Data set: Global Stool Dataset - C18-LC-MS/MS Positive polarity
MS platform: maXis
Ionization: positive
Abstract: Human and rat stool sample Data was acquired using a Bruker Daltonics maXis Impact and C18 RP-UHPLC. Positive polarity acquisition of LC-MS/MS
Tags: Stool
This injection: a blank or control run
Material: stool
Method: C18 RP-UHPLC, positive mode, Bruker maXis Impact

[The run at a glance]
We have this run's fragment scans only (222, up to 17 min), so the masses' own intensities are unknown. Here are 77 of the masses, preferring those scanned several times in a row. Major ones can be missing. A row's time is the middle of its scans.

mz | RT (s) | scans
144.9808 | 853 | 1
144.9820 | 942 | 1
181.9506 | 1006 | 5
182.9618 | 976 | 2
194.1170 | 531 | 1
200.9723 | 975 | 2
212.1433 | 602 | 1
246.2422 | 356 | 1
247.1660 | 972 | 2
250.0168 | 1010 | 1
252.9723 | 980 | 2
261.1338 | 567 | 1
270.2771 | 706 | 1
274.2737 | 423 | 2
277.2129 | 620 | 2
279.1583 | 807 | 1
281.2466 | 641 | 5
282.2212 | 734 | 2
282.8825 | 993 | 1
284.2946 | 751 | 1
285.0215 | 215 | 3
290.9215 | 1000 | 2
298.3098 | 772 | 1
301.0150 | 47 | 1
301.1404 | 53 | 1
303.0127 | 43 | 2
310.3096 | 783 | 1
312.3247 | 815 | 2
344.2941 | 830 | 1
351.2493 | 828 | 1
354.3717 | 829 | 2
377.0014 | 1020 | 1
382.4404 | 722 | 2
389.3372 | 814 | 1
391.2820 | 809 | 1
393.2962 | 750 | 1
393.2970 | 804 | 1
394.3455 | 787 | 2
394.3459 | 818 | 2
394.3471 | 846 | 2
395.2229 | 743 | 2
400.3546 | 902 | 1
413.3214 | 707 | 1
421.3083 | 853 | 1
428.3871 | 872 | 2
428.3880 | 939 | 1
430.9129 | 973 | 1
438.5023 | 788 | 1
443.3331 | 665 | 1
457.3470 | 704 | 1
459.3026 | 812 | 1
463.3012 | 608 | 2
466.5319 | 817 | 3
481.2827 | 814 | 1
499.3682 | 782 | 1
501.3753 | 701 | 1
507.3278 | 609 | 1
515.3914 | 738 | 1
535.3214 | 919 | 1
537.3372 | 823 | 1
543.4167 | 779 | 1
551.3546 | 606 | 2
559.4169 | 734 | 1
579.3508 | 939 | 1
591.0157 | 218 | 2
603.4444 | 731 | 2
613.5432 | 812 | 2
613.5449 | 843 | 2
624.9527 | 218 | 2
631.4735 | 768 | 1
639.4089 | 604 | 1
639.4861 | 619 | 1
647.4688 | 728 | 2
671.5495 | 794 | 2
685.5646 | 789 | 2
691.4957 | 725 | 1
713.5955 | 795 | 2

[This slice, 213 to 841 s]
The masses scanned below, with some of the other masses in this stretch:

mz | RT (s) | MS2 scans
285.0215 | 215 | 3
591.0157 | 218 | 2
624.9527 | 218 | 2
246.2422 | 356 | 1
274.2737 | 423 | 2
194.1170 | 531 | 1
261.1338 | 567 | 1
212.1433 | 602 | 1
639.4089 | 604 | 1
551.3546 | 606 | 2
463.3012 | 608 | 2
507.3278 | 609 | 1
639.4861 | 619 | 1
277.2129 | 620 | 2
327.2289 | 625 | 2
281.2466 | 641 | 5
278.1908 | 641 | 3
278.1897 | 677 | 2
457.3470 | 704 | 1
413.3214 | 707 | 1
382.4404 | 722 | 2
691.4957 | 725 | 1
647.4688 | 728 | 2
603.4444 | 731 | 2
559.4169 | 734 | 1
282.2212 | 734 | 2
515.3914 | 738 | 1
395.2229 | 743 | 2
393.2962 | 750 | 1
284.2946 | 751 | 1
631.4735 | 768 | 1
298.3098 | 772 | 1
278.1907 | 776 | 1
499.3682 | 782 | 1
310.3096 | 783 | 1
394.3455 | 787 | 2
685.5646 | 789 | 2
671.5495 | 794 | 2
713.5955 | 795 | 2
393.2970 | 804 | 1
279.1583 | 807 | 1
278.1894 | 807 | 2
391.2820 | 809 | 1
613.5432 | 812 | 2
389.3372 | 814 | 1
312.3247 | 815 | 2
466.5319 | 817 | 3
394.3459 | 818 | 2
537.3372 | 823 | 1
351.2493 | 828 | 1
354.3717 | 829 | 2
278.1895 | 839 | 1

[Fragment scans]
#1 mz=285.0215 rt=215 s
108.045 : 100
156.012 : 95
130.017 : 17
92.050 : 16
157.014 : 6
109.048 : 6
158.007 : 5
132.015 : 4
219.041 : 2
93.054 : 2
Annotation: Sulfachloropyridazine, C10H9ClN4O2S, [M+H]+, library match (level 2). SMILES Nc1ccc(S(=O)(=O)Nc2ccc(Cl)nn2)cc1 Could also be Sulfaclozine (Nc1ccc(S(=O)(=O)Nc2cncc(Cl)n2)cc1). Compound class: Benzenoids > Benzene and substituted derivatives.
Assigned peaks: 92.050 C6H6N+ | 108.045 C6H6NO+ | 130.017 C4H5ClN3+ | 156.012 C6H6NO2S+ | 219.041 C10H8ClN4+ (H2O2S lost)

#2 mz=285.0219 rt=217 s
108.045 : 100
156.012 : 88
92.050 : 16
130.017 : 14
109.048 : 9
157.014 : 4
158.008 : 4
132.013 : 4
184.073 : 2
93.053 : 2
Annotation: C10H9ClN4O2S, seen as [M+H]+; assigned to Sulfachloropyridazine, Nc1ccc(S(=O)(=O)Nc2ccc(Cl)nn2)cc1. (p = 0.90). Class: Benzene and substituted derivatives.
Structure candidates for C10H9ClN4O2S [M+H]+, most likely first: Sulfachloropyridazine, Nc1ccc(S(=O)(=O)Nc2ccc(Cl)nn2)cc1 90% | Sulfaclozine, Nc1ccc(S(=O)(=O)Nc2cncc(Cl)n2)cc1 4% | something else 6%
Assigned peaks: 92.050 C6H6N+ from *c1ccc(N)cc1 | 108.045 C6H6NO+ | 130.017 C4H5ClN3+ from *Nc1ccc(Cl)nn1 | 156.012 C6H6NO2S+ from *S(=O)(=O)c1ccc(N)cc1

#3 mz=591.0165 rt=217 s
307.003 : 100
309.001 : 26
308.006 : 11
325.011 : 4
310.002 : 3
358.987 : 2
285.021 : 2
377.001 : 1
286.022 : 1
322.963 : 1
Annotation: Comes out with scan 1, and the two masses fit one molecule, C10H9ClN4O2S, as [M+H]+ there and [2M+Na]+ here. So this ion is probably C20H18Cl2N8NaO4S2+.

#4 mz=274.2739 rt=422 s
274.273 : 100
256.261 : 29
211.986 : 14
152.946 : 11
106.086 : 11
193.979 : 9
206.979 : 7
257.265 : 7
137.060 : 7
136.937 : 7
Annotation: Best ion formula, uncertain: C16H36NO2+.

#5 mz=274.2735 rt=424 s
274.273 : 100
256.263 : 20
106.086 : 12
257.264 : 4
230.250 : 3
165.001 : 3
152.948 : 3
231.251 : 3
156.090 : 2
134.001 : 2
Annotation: Ion formula C16H36NO2+; adduct and structure open. (p = 0.97).
Structure candidates, most likely first: Palmitic acid, CCCCCCCCCCCCCCCC(=O)O as [M+NH4]+ 19% | Lauryldiethanolamine, CCCCCCCCCCCCN(CCO)CCO as [M+H]+ 5% | something else 76%
Assigned peaks: 106.086 C4H12NO2+ | 256.263 C16H34NO+ (H2O lost) | 274.273 C16H36NO2+ (precursor)

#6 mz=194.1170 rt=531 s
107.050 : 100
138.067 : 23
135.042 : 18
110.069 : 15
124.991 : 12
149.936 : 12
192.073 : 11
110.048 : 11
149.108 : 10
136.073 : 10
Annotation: Ion formula C11H16NO2+; adduct and structure open. (p = 0.98).
Assigned peaks: 107.050 C7H7O+ (C4H9NO lost) | 135.042 C8H7O2+ (C3H9N lost)

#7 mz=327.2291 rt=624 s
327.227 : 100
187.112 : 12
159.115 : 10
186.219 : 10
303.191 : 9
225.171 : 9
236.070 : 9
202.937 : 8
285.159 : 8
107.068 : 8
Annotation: Best ion formula, uncertain: C20H32NaO2+. A better scan would help confirm this.

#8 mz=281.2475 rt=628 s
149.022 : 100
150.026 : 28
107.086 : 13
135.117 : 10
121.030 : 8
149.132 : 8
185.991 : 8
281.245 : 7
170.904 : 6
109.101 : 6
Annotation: Best ion formula, uncertain: C18H33O2+. Some main peaks are unassigned, so the spectrum may be mixed.

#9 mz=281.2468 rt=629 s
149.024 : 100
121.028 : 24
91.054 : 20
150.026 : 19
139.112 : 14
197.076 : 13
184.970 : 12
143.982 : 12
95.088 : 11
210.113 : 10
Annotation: Best ion formula, uncertain: C18H33O2+. Some main peaks are unassigned, so the spectrum may be mixed.

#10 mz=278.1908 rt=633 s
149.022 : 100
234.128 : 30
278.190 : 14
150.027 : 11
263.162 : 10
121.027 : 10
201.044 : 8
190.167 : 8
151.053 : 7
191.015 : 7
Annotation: Best ion formula, uncertain: C20H24N+. A better scan would help confirm this. Some main peaks are unassigned, so the spectrum may be mixed.

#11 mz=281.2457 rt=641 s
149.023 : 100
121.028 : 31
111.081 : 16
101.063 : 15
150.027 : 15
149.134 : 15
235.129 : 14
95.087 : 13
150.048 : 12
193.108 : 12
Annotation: Best ion formula, uncertain: C18H33O2+. A better scan would help confirm this. Some main peaks are unassigned, so the spectrum may be mixed.

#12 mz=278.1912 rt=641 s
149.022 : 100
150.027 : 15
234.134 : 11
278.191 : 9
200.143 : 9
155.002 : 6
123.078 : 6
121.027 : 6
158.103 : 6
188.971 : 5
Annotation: Best ion formula, uncertain: C20H24N+. A better scan would help confirm this. Some main peaks are unassigned, so the spectrum may be mixed.

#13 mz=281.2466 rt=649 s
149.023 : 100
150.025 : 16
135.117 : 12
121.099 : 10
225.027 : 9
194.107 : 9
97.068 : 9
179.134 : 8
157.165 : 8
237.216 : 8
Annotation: Best ion formula, uncertain: C18H33O2+. Some main peaks are unassigned, so the spectrum may be mixed.

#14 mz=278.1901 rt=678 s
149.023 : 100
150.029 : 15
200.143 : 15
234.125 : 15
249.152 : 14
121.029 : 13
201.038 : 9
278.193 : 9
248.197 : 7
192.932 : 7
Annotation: Ion formula C20H24N+; adduct and structure open. A better scan would help confirm this. Some main peaks are unassigned, so the spectrum may be mixed.

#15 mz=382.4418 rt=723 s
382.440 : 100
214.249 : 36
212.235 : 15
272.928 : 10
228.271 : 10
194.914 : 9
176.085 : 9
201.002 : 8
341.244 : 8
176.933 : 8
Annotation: Best ion formula, uncertain: C26H56N+. A better scan would help confirm this.

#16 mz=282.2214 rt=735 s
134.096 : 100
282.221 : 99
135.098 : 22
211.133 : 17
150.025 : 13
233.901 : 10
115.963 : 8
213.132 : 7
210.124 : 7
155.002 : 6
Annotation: C20H28N+; most likely C20H27N as [M+H]+. No structure assigned. (p = 0.96). Class: Benzene and substituted derivatives.
Assigned peaks: 134.096 C9H12N+ | 282.221 C20H28N+ (precursor)

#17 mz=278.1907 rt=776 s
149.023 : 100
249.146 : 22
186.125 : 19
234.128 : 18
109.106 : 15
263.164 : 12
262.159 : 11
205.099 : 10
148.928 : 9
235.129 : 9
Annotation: Best ion formula, uncertain: C20H24N+. A better scan would help confirm this. Some main peaks are unassigned, so the spectrum may be mixed.

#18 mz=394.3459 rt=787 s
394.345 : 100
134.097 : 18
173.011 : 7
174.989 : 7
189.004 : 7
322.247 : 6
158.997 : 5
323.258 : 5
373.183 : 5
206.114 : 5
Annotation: Best ion formula, uncertain: C28H44N+. The call may need more than this one scan.

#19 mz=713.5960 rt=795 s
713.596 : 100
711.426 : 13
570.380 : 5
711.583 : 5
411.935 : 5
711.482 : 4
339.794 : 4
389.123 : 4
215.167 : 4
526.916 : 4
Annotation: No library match. Formula: undetermined.

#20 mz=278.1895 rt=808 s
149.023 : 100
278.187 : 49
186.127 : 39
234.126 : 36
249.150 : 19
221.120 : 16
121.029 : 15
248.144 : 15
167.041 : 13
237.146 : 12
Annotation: Best ion formula, uncertain: C20H24N+. Some main peaks are unassigned, so the spectrum may be mixed.

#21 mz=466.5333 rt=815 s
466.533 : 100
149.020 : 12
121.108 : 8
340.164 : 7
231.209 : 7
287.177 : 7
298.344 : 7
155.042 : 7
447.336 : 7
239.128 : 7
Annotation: Best ion formula, uncertain: C32H68N+. A better scan would help confirm this.

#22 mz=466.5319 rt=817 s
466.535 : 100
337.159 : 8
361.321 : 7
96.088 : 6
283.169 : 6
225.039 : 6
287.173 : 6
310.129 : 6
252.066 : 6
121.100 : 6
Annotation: Best ion formula, uncertain: C32H68N+. A better scan would help confirm this.

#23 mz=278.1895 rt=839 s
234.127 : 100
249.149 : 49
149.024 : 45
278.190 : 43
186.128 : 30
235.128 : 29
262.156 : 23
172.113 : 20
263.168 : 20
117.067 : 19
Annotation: Ion formula C20H24N+; adduct and structure open. (p = 0.99).
Assigned peaks: 172.113 C12H14N+ | 186.128 C13H16N+ (C7H8 lost) | 234.127 C17H16N+ (C3H8 lost) | 278.190 C20H24N+ (precursor)

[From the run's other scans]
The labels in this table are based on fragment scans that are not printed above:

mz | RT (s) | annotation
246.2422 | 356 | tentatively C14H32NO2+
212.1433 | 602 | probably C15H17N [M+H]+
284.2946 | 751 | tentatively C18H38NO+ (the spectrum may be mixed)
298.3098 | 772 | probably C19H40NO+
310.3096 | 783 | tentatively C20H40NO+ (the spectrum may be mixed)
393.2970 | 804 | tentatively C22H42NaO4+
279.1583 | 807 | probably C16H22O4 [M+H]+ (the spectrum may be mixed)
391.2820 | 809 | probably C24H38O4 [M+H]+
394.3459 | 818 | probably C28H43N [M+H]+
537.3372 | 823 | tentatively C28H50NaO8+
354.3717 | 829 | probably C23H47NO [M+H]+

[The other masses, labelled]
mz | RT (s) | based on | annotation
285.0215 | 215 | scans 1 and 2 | putatively Sulfachloropyridazine or an isomer, C10H9ClN4O2S [M+H]+, often an added standard
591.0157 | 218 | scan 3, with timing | probably [2M+Na]+ of the molecule that gives 285.0215 (putatively Sulfachloropyridazine or an isomer), often an added standard
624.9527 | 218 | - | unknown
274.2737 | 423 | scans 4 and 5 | tentatively C16H36NO2+
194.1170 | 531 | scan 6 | C11H16NO2+
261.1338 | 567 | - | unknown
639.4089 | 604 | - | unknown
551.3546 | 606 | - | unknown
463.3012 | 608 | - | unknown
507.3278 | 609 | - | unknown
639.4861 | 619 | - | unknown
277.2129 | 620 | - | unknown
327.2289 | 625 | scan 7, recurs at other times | tentatively C20H32NaO2+ (perhaps background, or a peak's tail)
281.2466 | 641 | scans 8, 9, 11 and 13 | tentatively C18H33O2+ (the spectrum may be mixed)
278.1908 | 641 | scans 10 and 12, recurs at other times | tentatively C20H24N+ (the spectrum may be mixed) (perhaps background, or a peak's tail)
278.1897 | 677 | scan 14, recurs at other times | probably C20H24N+ (the spectrum may be mixed) (perhaps background, or a peak's tail)
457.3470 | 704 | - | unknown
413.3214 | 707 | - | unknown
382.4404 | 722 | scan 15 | tentatively C26H56N+
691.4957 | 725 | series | probably a PEG-type polymer or detergent, one of a series with steps of C2H4O
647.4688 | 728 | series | probably a PEG-type polymer or detergent, one of a series with steps of C2H4O
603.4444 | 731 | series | probably a PEG-type polymer or detergent, one of a series with steps of C2H4O
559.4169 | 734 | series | probably a PEG-type polymer or detergent, one of a series with steps of C2H4O
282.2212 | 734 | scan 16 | probably C20H27N [M+H]+
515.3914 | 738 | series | probably a PEG-type polymer or detergent, one of a series with steps of C2H4O
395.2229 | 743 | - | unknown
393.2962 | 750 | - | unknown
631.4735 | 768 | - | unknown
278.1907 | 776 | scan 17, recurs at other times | tentatively C20H24N+ (the spectrum may be mixed) (perhaps background, or a peak's tail)
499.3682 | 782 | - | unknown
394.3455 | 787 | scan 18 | tentatively C28H44N+
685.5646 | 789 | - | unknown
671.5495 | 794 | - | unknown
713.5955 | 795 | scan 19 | unknown
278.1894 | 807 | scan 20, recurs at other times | tentatively C20H24N+ (the spectrum may be mixed) (perhaps background, or a peak's tail)
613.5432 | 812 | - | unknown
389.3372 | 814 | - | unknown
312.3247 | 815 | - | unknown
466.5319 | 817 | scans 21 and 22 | tentatively C32H68N+
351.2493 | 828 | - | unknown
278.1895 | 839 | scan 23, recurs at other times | C20H24N+ (perhaps background, or a peak's tail)

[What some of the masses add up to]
- At 215 s, 2 masses probably come from one molecule, putatively Sulfachloropyridazine or an isomer (C10H9ClN4O2S), often an added standard: 285.0215 [M+H]+ and 591.0157 [2M+Na]+.